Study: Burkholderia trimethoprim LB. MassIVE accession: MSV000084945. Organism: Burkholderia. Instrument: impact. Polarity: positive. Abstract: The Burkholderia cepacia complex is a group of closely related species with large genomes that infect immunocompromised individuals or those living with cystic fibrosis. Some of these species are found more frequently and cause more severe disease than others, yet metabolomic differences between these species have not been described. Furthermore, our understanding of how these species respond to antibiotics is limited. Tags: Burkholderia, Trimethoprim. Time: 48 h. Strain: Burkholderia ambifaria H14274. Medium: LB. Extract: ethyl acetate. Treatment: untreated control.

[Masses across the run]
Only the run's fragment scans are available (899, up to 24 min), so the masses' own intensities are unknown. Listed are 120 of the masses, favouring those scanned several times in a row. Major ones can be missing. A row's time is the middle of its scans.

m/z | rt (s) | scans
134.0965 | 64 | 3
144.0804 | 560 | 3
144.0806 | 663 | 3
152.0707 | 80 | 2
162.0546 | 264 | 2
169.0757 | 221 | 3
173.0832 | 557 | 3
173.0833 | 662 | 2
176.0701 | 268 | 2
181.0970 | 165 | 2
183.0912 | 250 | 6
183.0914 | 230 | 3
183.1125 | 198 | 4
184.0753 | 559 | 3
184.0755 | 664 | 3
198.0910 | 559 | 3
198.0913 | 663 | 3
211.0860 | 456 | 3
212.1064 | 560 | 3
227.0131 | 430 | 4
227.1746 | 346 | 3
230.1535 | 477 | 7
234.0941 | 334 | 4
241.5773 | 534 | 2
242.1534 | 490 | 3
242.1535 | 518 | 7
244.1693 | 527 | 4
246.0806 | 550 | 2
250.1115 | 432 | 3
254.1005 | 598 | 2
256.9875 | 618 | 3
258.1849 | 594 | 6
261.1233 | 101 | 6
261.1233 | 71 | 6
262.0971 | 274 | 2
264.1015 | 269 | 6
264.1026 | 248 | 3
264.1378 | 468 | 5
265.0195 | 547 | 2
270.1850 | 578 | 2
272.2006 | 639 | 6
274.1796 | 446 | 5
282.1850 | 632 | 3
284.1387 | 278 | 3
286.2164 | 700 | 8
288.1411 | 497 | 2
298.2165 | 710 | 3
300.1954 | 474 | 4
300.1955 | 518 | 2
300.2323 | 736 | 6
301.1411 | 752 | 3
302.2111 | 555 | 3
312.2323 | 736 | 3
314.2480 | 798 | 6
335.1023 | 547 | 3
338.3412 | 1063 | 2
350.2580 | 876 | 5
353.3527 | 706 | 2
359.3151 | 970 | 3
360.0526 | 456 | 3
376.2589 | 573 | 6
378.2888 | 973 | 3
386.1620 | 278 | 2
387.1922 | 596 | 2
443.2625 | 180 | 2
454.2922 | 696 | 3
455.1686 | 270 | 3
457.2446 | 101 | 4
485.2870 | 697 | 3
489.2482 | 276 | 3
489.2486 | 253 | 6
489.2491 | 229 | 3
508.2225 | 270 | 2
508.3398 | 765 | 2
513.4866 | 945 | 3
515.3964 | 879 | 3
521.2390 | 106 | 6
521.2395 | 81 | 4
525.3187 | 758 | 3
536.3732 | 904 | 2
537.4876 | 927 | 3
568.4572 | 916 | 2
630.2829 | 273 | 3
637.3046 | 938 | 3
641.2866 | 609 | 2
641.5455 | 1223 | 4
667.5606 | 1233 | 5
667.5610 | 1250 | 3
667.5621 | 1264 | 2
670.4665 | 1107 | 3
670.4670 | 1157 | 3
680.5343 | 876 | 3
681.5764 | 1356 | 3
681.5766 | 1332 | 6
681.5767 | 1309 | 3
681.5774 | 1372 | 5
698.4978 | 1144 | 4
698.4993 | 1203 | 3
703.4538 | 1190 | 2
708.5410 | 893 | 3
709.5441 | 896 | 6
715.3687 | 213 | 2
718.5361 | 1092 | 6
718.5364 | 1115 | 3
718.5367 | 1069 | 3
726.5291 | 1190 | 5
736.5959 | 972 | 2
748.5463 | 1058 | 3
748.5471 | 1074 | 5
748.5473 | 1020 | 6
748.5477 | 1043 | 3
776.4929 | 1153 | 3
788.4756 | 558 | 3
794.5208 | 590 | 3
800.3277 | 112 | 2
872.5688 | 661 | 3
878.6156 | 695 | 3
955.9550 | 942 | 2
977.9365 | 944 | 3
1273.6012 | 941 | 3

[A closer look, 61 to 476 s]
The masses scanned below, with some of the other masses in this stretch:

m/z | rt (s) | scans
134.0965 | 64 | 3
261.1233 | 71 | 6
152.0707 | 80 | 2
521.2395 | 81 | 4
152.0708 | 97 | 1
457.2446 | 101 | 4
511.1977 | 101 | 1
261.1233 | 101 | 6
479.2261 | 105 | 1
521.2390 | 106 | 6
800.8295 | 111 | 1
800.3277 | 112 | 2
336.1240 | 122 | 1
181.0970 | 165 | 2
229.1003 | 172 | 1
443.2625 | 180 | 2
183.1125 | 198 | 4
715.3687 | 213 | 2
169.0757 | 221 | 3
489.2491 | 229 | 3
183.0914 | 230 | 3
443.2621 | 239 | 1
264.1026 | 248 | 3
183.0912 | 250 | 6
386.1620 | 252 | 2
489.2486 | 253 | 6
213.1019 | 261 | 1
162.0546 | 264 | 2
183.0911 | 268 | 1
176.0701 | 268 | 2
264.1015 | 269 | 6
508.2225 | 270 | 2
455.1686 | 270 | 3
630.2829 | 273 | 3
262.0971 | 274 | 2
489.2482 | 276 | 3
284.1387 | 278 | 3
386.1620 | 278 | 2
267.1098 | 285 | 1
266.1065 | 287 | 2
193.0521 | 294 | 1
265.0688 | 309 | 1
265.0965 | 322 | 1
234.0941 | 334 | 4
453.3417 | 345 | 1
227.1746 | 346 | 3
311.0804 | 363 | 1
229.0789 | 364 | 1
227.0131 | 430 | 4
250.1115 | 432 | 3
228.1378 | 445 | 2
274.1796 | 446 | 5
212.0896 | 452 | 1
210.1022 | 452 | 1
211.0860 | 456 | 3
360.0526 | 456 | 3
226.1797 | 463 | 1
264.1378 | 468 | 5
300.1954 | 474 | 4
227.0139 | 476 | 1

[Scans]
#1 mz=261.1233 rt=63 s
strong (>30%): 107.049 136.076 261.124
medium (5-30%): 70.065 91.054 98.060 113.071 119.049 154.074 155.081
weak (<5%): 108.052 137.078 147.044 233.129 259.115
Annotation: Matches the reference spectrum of cyclo(tyrosyl-prolyl). Formula C14H16N2O3, ion [M+H]+, structure O=C1C(Cc2ccc(O)cc2)N=C(O)C2CCCN12.
Annotated peaks:
- 261.124 = C14H17N2O3+ precursor
- 233.129 = C13H17N2O2+ (loss of CO)
- 155.081 = C7H11N2O2+ (*C1N=C(O)C2CCCN2C1=O)
- 154.074 = C7H10N2O2+•
- 147.044 = C9H7O2+
- 136.076 = C8H10NO+ tyrosine immonium
- 119.049 = C8H7O+
- 113.071 = C5H9N2O+
- 107.049 = C7H7O+ hydroxybenzyl
- 98.060 = C5H8NO+
- 91.054 = C7H7+ benzyl/tropylium
- 70.065 = C4H8N+ pyrrolinium (proline/pyrrolidine immonium)

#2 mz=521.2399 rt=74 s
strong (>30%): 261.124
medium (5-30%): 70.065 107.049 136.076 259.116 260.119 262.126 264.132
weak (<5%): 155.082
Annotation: The ion is C28H33N4O6+. (p = 1.00).
Annotated peaks:
- 261.124 = C14H17N2O3+
- 259.116 = C10H17N3O5+•
- 155.082 = C7H11N2O2+
- 136.076 = C8H10NO+
- 107.049 = C7H7O+
- 70.065 = C4H8N+

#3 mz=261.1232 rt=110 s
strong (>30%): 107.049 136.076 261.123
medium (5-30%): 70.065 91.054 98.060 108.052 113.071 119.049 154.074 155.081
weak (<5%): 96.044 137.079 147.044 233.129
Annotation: C14H16N2O3, seen as [M+H]+. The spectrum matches cyclo(tyrosyl-prolyl), O=C1C(Cc2ccc(O)cc2)N=C(O)C2CCCN12 (MSI level 2). A positional isomer or stereoisomer could give the same spectrum.
Annotated peaks:
- 261.123 = C14H17N2O3+ precursor
- 233.129 = C13H17N2O2+ (loss of CO)
- 155.081 = C7H11N2O2+ (*C1N=C(O)C2CCCN2C1=O)
- 154.074 = C7H10N2O2+•
- 147.044 = C9H7O2+
- 136.076 = C8H10NO+ tyrosine immonium
- 119.049 = C8H7O+
- 113.071 = C5H9N2O+
- 107.049 = C7H7O+ hydroxybenzyl
- 98.060 = C5H8NO+
- 91.054 = C7H7+ benzyl/tropylium
- 70.065 = C4H8N+ pyrrolinium (proline/pyrrolidine immonium)

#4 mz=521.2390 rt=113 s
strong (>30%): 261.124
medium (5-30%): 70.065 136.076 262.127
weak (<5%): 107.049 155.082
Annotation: Appears at about the same time as scan 3, and the two masses fit one molecule, C14H16N2O3, as [M+H]+ there and [2M+H]+ here. The ion is then C28H33N4O6+.
Annotated peaks:
- 261.124 = C14H17N2O3+
- 155.082 = C7H11N2O2+
- 136.076 = C8H10NO+
- 107.049 = C7H7O+
- 70.065 = C4H8N+

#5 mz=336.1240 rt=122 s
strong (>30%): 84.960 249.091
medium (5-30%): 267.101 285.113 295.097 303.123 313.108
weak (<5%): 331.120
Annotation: Probably not a sample metabolite as such: calcium adduct ion, CaC14H22N3O4+. (p = 0.66)

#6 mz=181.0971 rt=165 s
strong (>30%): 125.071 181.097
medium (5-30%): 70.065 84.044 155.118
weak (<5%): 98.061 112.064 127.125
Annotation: The ion is C9H13N2O2+. (p = 0.99).
Annotated peaks:
- 181.097 = C9H13N2O2+ precursor
- 125.071 = C6H9N2O+ (loss of C3H4O)
- 98.061 = C5H8NO+ (loss of C4H5NO)
- 84.044 = C4H6NO+ (loss of C5H7NO)
- 70.065 = C4H8N+

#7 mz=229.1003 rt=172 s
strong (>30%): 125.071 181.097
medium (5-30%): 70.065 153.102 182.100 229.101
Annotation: The ion is C10H17N2O2S+. (p = 1.00).
Annotated peaks:
- 229.101 = C10H17N2O2S+ precursor
- 181.097 = C9H13N2O2+ (loss of CH4S)
- 153.102 = C8H13N2O+ (loss of C2H4OS)
- 125.071 = C6H9N2O+
- 70.065 = C4H8N+

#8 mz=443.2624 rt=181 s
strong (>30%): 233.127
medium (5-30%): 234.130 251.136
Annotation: The ion is C22H36N4NaO4+. (p = 0.97).
Annotated peaks:
- 251.136 = C11H20N2NaO3+
- 233.127 = C11H18N2NaO2+

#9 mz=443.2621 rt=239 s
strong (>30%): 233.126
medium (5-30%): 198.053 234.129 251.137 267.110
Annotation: The ion is C22H36N4NaO4+. (p = 0.97).
Annotated peaks:
- 267.110 = C14H16N2NaO2+
- 251.137 = C11H20N2NaO3+
- 233.126 = C11H18N2NaO2+
- 198.053 = C10H9NNaO2+

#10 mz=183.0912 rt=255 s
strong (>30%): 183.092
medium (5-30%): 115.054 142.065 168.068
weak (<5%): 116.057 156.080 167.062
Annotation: C12H10N2, seen as [M+H]+; assigned to Harman, Cc1nccc2c1[nH]c1ccccc12. (p = 0.93). Class: Harmala alkaloids.
Structure candidates for C12H10N2 [M+H]+, most likely first:
- Harman, Cc1nccc2c1[nH]c1ccccc12: 93%
- not listed: 7%
Annotated peaks:
- 183.092 = C12H11N2+ precursor
- 168.068 = C11H8N2+•
- 156.080 = C11H10N+ (loss of HCN)
- 142.065 = C10H8N+ (loss of C2H3N)
- 115.054 = C9H7+ (loss of C3H4N2)

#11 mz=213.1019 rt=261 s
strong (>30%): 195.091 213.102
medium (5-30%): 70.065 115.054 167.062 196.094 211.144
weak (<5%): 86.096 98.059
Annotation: Likely formula C13H12N2O ([M+H]+, ion C13H13N2O+). (p = 1.00).
Structure candidates for C13H12N2O [M+H]+, most likely first:
- Cordysinin C, CC(O)c1nccc2c1[nH]c1ccccc12: 24%
- 2-(9H-beta-Carbolin-1-yl)ethanol, OCCc1nccc2c1[nH]c1ccccc12: 17%
- 2-(1H-perimidin-2-yl)ethanol, OCCC1=Nc2cccc3cccc(c23)N1: 6%
- 1-(1H-perimidin-2-yl)ethanol, CC(O)C1=Nc2cccc3cccc(c23)N1: 5%
- not listed: 48%
Annotated peaks:
- 213.102 = C13H13N2O+ precursor
- 195.091 = C13H11N2+ (loss of H2O)
- 115.054 = C9H7+ (loss of C4H6N2O)
- 98.059 = C5H8NO+
- 70.065 = C4H8N+

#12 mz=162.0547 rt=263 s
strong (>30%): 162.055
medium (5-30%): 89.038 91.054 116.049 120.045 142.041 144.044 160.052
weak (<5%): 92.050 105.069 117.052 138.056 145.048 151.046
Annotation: Likely formula C9H7NO2 ([M+H]+, ion C9H8NO2+). (p = 0.96).
Annotated peaks:
- 144.044 = C9H6NO+ (loss of H2O)
- 120.045 = C7H6NO+ (loss of C2H2O)
- 116.049 = C8H6N+ (loss of CH2O2)
- 92.050 = C6H6N+ (loss of C3H2O2)
- 91.054 = C7H7+ (loss of C2HNO2)
- 89.038 = C7H5+ (loss of C2H3NO2)

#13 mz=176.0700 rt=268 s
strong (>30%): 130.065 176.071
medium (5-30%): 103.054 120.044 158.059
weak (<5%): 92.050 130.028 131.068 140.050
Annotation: Likely formula C10H9NO2 ([M+H]+, ion C10H10NO2+). (p = 1.00). Class: Quinolines and derivatives.
Structure candidates for C10H9NO2 [M+H]+, most likely first:
- 4-hydroxy-3-methyl-1H-quinolin-2-one, Cc1c(O)c2ccccc2[nH]c1=O: 35%
- 7-hydroxy-8-methyl-1H-quinolin-2-one, Cc1c(O)ccc2ccc(=O)[nH]c12: 3%
- not listed: 62%
Annotated peaks:
- 176.071 = C10H10NO2+ precursor
- 158.059 = C10H8NO+ (loss of H2O)
- 140.050 = C10H6N+ (loss of 2 H2O)
- 130.065 = C9H8N+ (loss of CH2O2)
- 120.044 = C7H6NO+ (loss of C3H4O)
- 103.054 = C8H7+ (loss of C2H3NO2)
- 92.050 = C6H6N+ (loss of C4H4O2)

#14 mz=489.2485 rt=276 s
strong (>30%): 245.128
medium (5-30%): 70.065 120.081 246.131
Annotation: The ion is C28H33N4O4+. (p = 1.00).
Annotated peaks:
- 245.128 = C14H17N2O2+
- 120.081 = C8H10N+
- 70.065 = C4H8N+

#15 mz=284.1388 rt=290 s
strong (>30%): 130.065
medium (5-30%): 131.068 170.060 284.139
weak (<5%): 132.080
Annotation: Neutral formula C16H17N3O2 ([M+H]+); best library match cyclo(L-Trp-L-Pro), SMILES O=C1NC(Cc2c[nH]c3ccccc23)C(=O)N2CCCC12.
Annotated peaks:
- 284.139 = C16H18N3O2+ precursor
- 170.060 = C11H8NO+
- 132.080 = C9H10N+ (*Cc1c[nH]c2ccccc12)
- 130.065 = C9H8N+ indolylmethyl (quinolinium)

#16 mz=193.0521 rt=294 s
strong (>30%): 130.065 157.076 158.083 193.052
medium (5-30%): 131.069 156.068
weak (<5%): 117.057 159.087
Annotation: Likely formula C10H9ClN2 ([M+H]+, ion C10H10ClN2+). (p = 0.99).
Annotated peaks:
- 193.052 = C10H10ClN2+ precursor
- 158.083 = C10H10N2+•
- 157.076 = C10H9N2+ (loss of HCl)
- 130.065 = C9H8N+ (loss of CH2ClN)

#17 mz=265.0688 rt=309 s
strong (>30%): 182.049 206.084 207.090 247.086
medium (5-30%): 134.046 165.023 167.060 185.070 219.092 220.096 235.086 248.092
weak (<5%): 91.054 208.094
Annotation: The ion is C12H10N4NaO2+. Another ion of the same compound would help confirm this. Some main peaks are unassigned, so the spectrum may be mixed.

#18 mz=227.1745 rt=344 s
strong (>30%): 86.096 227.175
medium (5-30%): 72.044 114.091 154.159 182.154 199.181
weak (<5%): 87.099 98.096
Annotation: The ion is C12H23N2O2+. (p = 1.00). Class: Carboxylic acids and derivatives.
Annotated peaks:
- 227.175 = C12H23N2O2+ precursor
- 199.181 = C11H23N2O+ (loss of CO)
- 182.154 = C11H20NO+ (loss of CH3NO)
- 154.159 = C10H20N+ (loss of C2H3NO2)
- 114.091 = C6H12NO+
- 98.096 = C6H12N+
- 86.096 = C5H12N+
- 72.044 = C3H6NO+

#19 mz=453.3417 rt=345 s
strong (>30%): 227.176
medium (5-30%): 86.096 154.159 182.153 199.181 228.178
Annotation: The ion is C24H45N4O4+. (p = 1.00).
Annotated peaks:
- 227.176 = C12H23N2O2+
- 199.181 = C11H23N2O+
- 182.153 = C11H20NO+
- 154.159 = C10H20N+
- 86.096 = C5H12N+

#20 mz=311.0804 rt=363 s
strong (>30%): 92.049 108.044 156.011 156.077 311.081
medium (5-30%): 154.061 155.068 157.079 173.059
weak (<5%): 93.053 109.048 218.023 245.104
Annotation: Sulfadimethoxine, C12H14N4O4S, [M+H]+, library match (level 2). SMILES COc1cc(NS(=O)(=O)c2ccc(N)cc2)nc(OC)n1 The isomer Sulfadoxine (COc1ncnc(NS(=O)(=O)c2ccc(N)cc2)c1OC) fits about as well.
Annotated peaks:
- 311.081 = C12H15N4O4S+ precursor
- 245.104 = C12H13N4O2+ (loss of H2O2S)
- 218.023 = C6H8N3O4S+ (loss of C6H7N)
- 156.077 = C6H10N3O2+
- 156.011 = C6H6NO2S+
- 154.061 = C6H8N3O2+
- 108.044 = C6H6NO+
- 92.049 = C6H6N+

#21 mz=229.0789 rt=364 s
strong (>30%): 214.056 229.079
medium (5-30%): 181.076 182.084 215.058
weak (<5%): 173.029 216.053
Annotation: Likely formula C13H12N2S ([M+H]+, ion C13H13N2S+). (p = 0.99).
Structure candidates for C13H12N2S [M+H]+, most likely first:
- 1-methyl-4-methylthio-beta-carboline, CSc1cnc(C)c2[nH]c3ccccc3c12: 41%
- CSc1ccc2c(c1)[nH]c1c(C)nccc12 (in silico): 3%
- CSc1cc2c([nH]c3ccccc32)c(C)n1 (in silico): 3%
- not listed: 53%
Annotated peaks:
- 229.079 = C13H13N2S+ precursor
- 214.056 = C12H10N2S+•
- 182.084 = C12H10N2+•
- 181.076 = C12H9N2+ (loss of CH4S)

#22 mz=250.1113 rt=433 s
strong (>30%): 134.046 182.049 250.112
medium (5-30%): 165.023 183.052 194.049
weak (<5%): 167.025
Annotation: Likely formula C11H15N5S ([M+H]+, ion C11H16N5S+). (p = 0.98).
Structure candidates for C11H15N5S [M+H]+, most likely first:
- N-(3-methylbut-2-enyl)-2-methylsulfanyl-7H-purin-6-amine, CSc1nc(NCC=C(C)C)c2[nH]cnc2n1: 34%
- not listed: 66%
Annotated peaks:
- 250.112 = C11H16N5S+ precursor
- 194.049 = C7H8N5S+ (loss of C4H8)
- 182.049 = C6H8N5S+ (loss of C5H8)
- 165.023 = C6H5N4S+ (loss of C5H11N)
- 134.046 = C5H4N5+

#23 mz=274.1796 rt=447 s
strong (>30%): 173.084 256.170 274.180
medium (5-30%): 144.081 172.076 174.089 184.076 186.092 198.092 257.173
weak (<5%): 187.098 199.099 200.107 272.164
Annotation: Likely formula C17H23NO2 ([M+H]+, ion C17H24NO2+). (p = 1.00).
Structure candidates for C17H23NO2 [M+H]+, most likely first:
- Cc1c(CCCCCCCO)[nH]c2ccccc2c1=O (in silico): 10%
- Cc1c(CCCCCC(C)O)[nH]c2ccccc2c1=O (in silico): 3%
- not listed: 87%
Annotated peaks:
- 274.180 = C17H24NO2+ precursor
- 256.170 = C17H22NO+ (loss of H2O)
- 200.107 = C13H14NO+ (loss of C4H10O)
- 186.092 = C12H12NO+ (loss of C5H12O)
- 173.084 = C11H11NO+•
- 172.076 = C11H10NO+
- 144.081 = C10H10N+

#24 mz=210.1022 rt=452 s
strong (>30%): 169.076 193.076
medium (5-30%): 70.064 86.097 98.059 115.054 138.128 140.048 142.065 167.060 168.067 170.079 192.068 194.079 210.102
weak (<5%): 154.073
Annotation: The ion is C13H12N3+. (p = 1.00).
Annotated peaks:
- 210.102 = C13H12N3+ precursor
- 193.076 = C13H9N2+ (loss of NH3)
- 169.076 = C11H9N2+ (loss of C2H3N)
- 167.060 = C11H7N2+ (loss of C2H5N)
- 142.065 = C10H8N+ (loss of C3H4N2)
- 140.048 = C10H6N+ (loss of C3H6N2)
- 115.054 = C9H7+ (loss of C4H5N3)

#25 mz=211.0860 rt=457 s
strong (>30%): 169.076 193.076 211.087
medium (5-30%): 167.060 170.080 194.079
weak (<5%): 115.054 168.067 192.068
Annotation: Neutral formula C13H10N2O ([M+H]+); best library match 1-acetyl beta carboline, SMILES CC(=O)c1nccc2c1[nH]c1ccccc12.
Annotated peaks:
- 211.087 = C13H11N2O+ precursor
- 193.076 = C13H9N2+ (loss of H2O)
- 169.076 = C11H9N2+ (loss of C2H2O)
- 167.060 = C11H7N2+ (loss of C2H4O)

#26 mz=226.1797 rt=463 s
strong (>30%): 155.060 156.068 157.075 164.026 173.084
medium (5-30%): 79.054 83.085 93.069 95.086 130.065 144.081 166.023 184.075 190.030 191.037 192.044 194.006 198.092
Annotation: Tentative composition C13H24NO2+. Some main peaks are unassigned, so the spectrum may be mixed.

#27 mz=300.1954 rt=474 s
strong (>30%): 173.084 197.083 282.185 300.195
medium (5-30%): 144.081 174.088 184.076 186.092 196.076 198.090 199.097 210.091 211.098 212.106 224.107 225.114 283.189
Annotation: Likely formula C19H25NO2 ([M+H]+, ion C19H26NO2+). (p = 0.95). Class: Quinolines and derivatives.
Annotated peaks:
- 300.195 = C19H26NO2+ precursor
- 282.185 = C19H24NO+ (loss of H2O)
- 212.106 = C14H14NO+ (loss of C5H12O)
- 211.098 = C14H13NO+•
- 198.090 = C13H12NO+
- 197.083 = C13H11NO+•
- 186.092 = C12H12NO+
- 184.076 = C12H10NO+
- 173.084 = C11H11NO+•
- 144.081 = C10H10N+

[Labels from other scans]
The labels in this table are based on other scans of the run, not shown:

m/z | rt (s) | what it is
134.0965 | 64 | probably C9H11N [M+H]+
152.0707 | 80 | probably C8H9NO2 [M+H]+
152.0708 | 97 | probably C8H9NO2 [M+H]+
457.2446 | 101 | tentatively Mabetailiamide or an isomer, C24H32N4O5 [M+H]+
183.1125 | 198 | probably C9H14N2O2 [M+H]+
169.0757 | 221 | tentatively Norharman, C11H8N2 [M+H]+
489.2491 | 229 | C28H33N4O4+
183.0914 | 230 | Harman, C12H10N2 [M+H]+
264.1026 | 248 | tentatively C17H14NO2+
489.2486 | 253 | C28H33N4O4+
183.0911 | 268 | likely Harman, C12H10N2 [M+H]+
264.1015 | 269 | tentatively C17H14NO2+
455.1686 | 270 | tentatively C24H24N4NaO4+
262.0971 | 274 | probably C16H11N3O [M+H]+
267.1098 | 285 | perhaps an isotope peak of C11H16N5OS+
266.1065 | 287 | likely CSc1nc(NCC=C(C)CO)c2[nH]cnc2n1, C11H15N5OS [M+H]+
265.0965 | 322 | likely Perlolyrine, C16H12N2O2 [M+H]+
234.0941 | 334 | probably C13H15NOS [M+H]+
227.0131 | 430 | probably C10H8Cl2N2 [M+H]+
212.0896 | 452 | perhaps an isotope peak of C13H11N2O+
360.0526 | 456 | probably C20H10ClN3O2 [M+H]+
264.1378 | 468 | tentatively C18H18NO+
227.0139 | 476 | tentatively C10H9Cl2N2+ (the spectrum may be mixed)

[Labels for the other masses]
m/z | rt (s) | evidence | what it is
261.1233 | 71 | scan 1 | putatively cyclo(tyrosyl-prolyl), C14H16N2O3 [M+H]+
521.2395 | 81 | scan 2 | C28H33N4O6+
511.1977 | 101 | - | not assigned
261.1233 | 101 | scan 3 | putatively cyclo(tyrosyl-prolyl), C14H16N2O3 [M+H]+
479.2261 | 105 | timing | probably [M+Na]+ of the molecule that gives 457.2446 (tentatively Mabetailiamide or an isomer)
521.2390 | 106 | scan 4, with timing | probably [2M+H]+ of the molecule that gives 261.1233 (putatively cyclo(tyrosyl-prolyl))
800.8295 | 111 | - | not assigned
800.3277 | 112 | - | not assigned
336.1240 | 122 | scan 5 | probably a calcium adduct ion
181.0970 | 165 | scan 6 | C9H13N2O2+
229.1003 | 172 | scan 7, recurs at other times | C10H17N2O2S+ (perhaps background, or a peak's tail)
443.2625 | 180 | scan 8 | C22H36N4NaO4+
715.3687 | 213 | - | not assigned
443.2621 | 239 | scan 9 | C22H36N4NaO4+
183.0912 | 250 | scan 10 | Harman, C12H10N2 [M+H]+
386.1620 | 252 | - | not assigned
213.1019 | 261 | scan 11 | probably C13H12N2O [M+H]+
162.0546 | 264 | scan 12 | probably C9H7NO2 [M+H]+
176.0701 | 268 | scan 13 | probably C10H9NO2 [M+H]+
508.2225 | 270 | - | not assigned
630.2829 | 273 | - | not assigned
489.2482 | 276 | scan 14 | C28H33N4O4+
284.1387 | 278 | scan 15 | putatively cyclo(L-Trp-L-Pro), C16H17N3O2 [M+H]+
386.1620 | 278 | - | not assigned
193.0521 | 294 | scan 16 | probably C10H9ClN2 [M+H]+
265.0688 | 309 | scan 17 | probably C12H10N4NaO2+ (the spectrum may be mixed)
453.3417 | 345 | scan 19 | C24H45N4O4+
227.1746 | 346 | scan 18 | C12H23N2O2+
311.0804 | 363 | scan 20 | putatively Sulfadimethoxine or an isomer, C12H14N4O4S [M+H]+, often an added standard
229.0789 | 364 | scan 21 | probably C13H12N2S [M+H]+
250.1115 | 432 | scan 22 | probably C11H15N5S [M+H]+
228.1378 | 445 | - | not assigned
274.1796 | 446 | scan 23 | probably C17H23NO2 [M+H]+
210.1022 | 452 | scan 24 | C13H12N3+
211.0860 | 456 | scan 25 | putatively 1-acetyl beta carboline, C13H10N2O [M+H]+
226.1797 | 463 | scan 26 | tentatively C13H24NO2+ (the spectrum may be mixed)
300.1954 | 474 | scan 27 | probably C19H25NO2 [M+H]+

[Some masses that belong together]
- At 101 s, 2 masses probably come from one molecule, tentatively Mabetailiamide or an isomer (C24H32N4O5): 457.2446 [M+H]+ and 479.2261 [M+Na]+.
- At 101 s, 2 masses probably come from one molecule, putatively cyclo(tyrosyl-prolyl) (C14H16N2O3): 261.1233 [M+H]+ and 521.2390 [2M+H]+.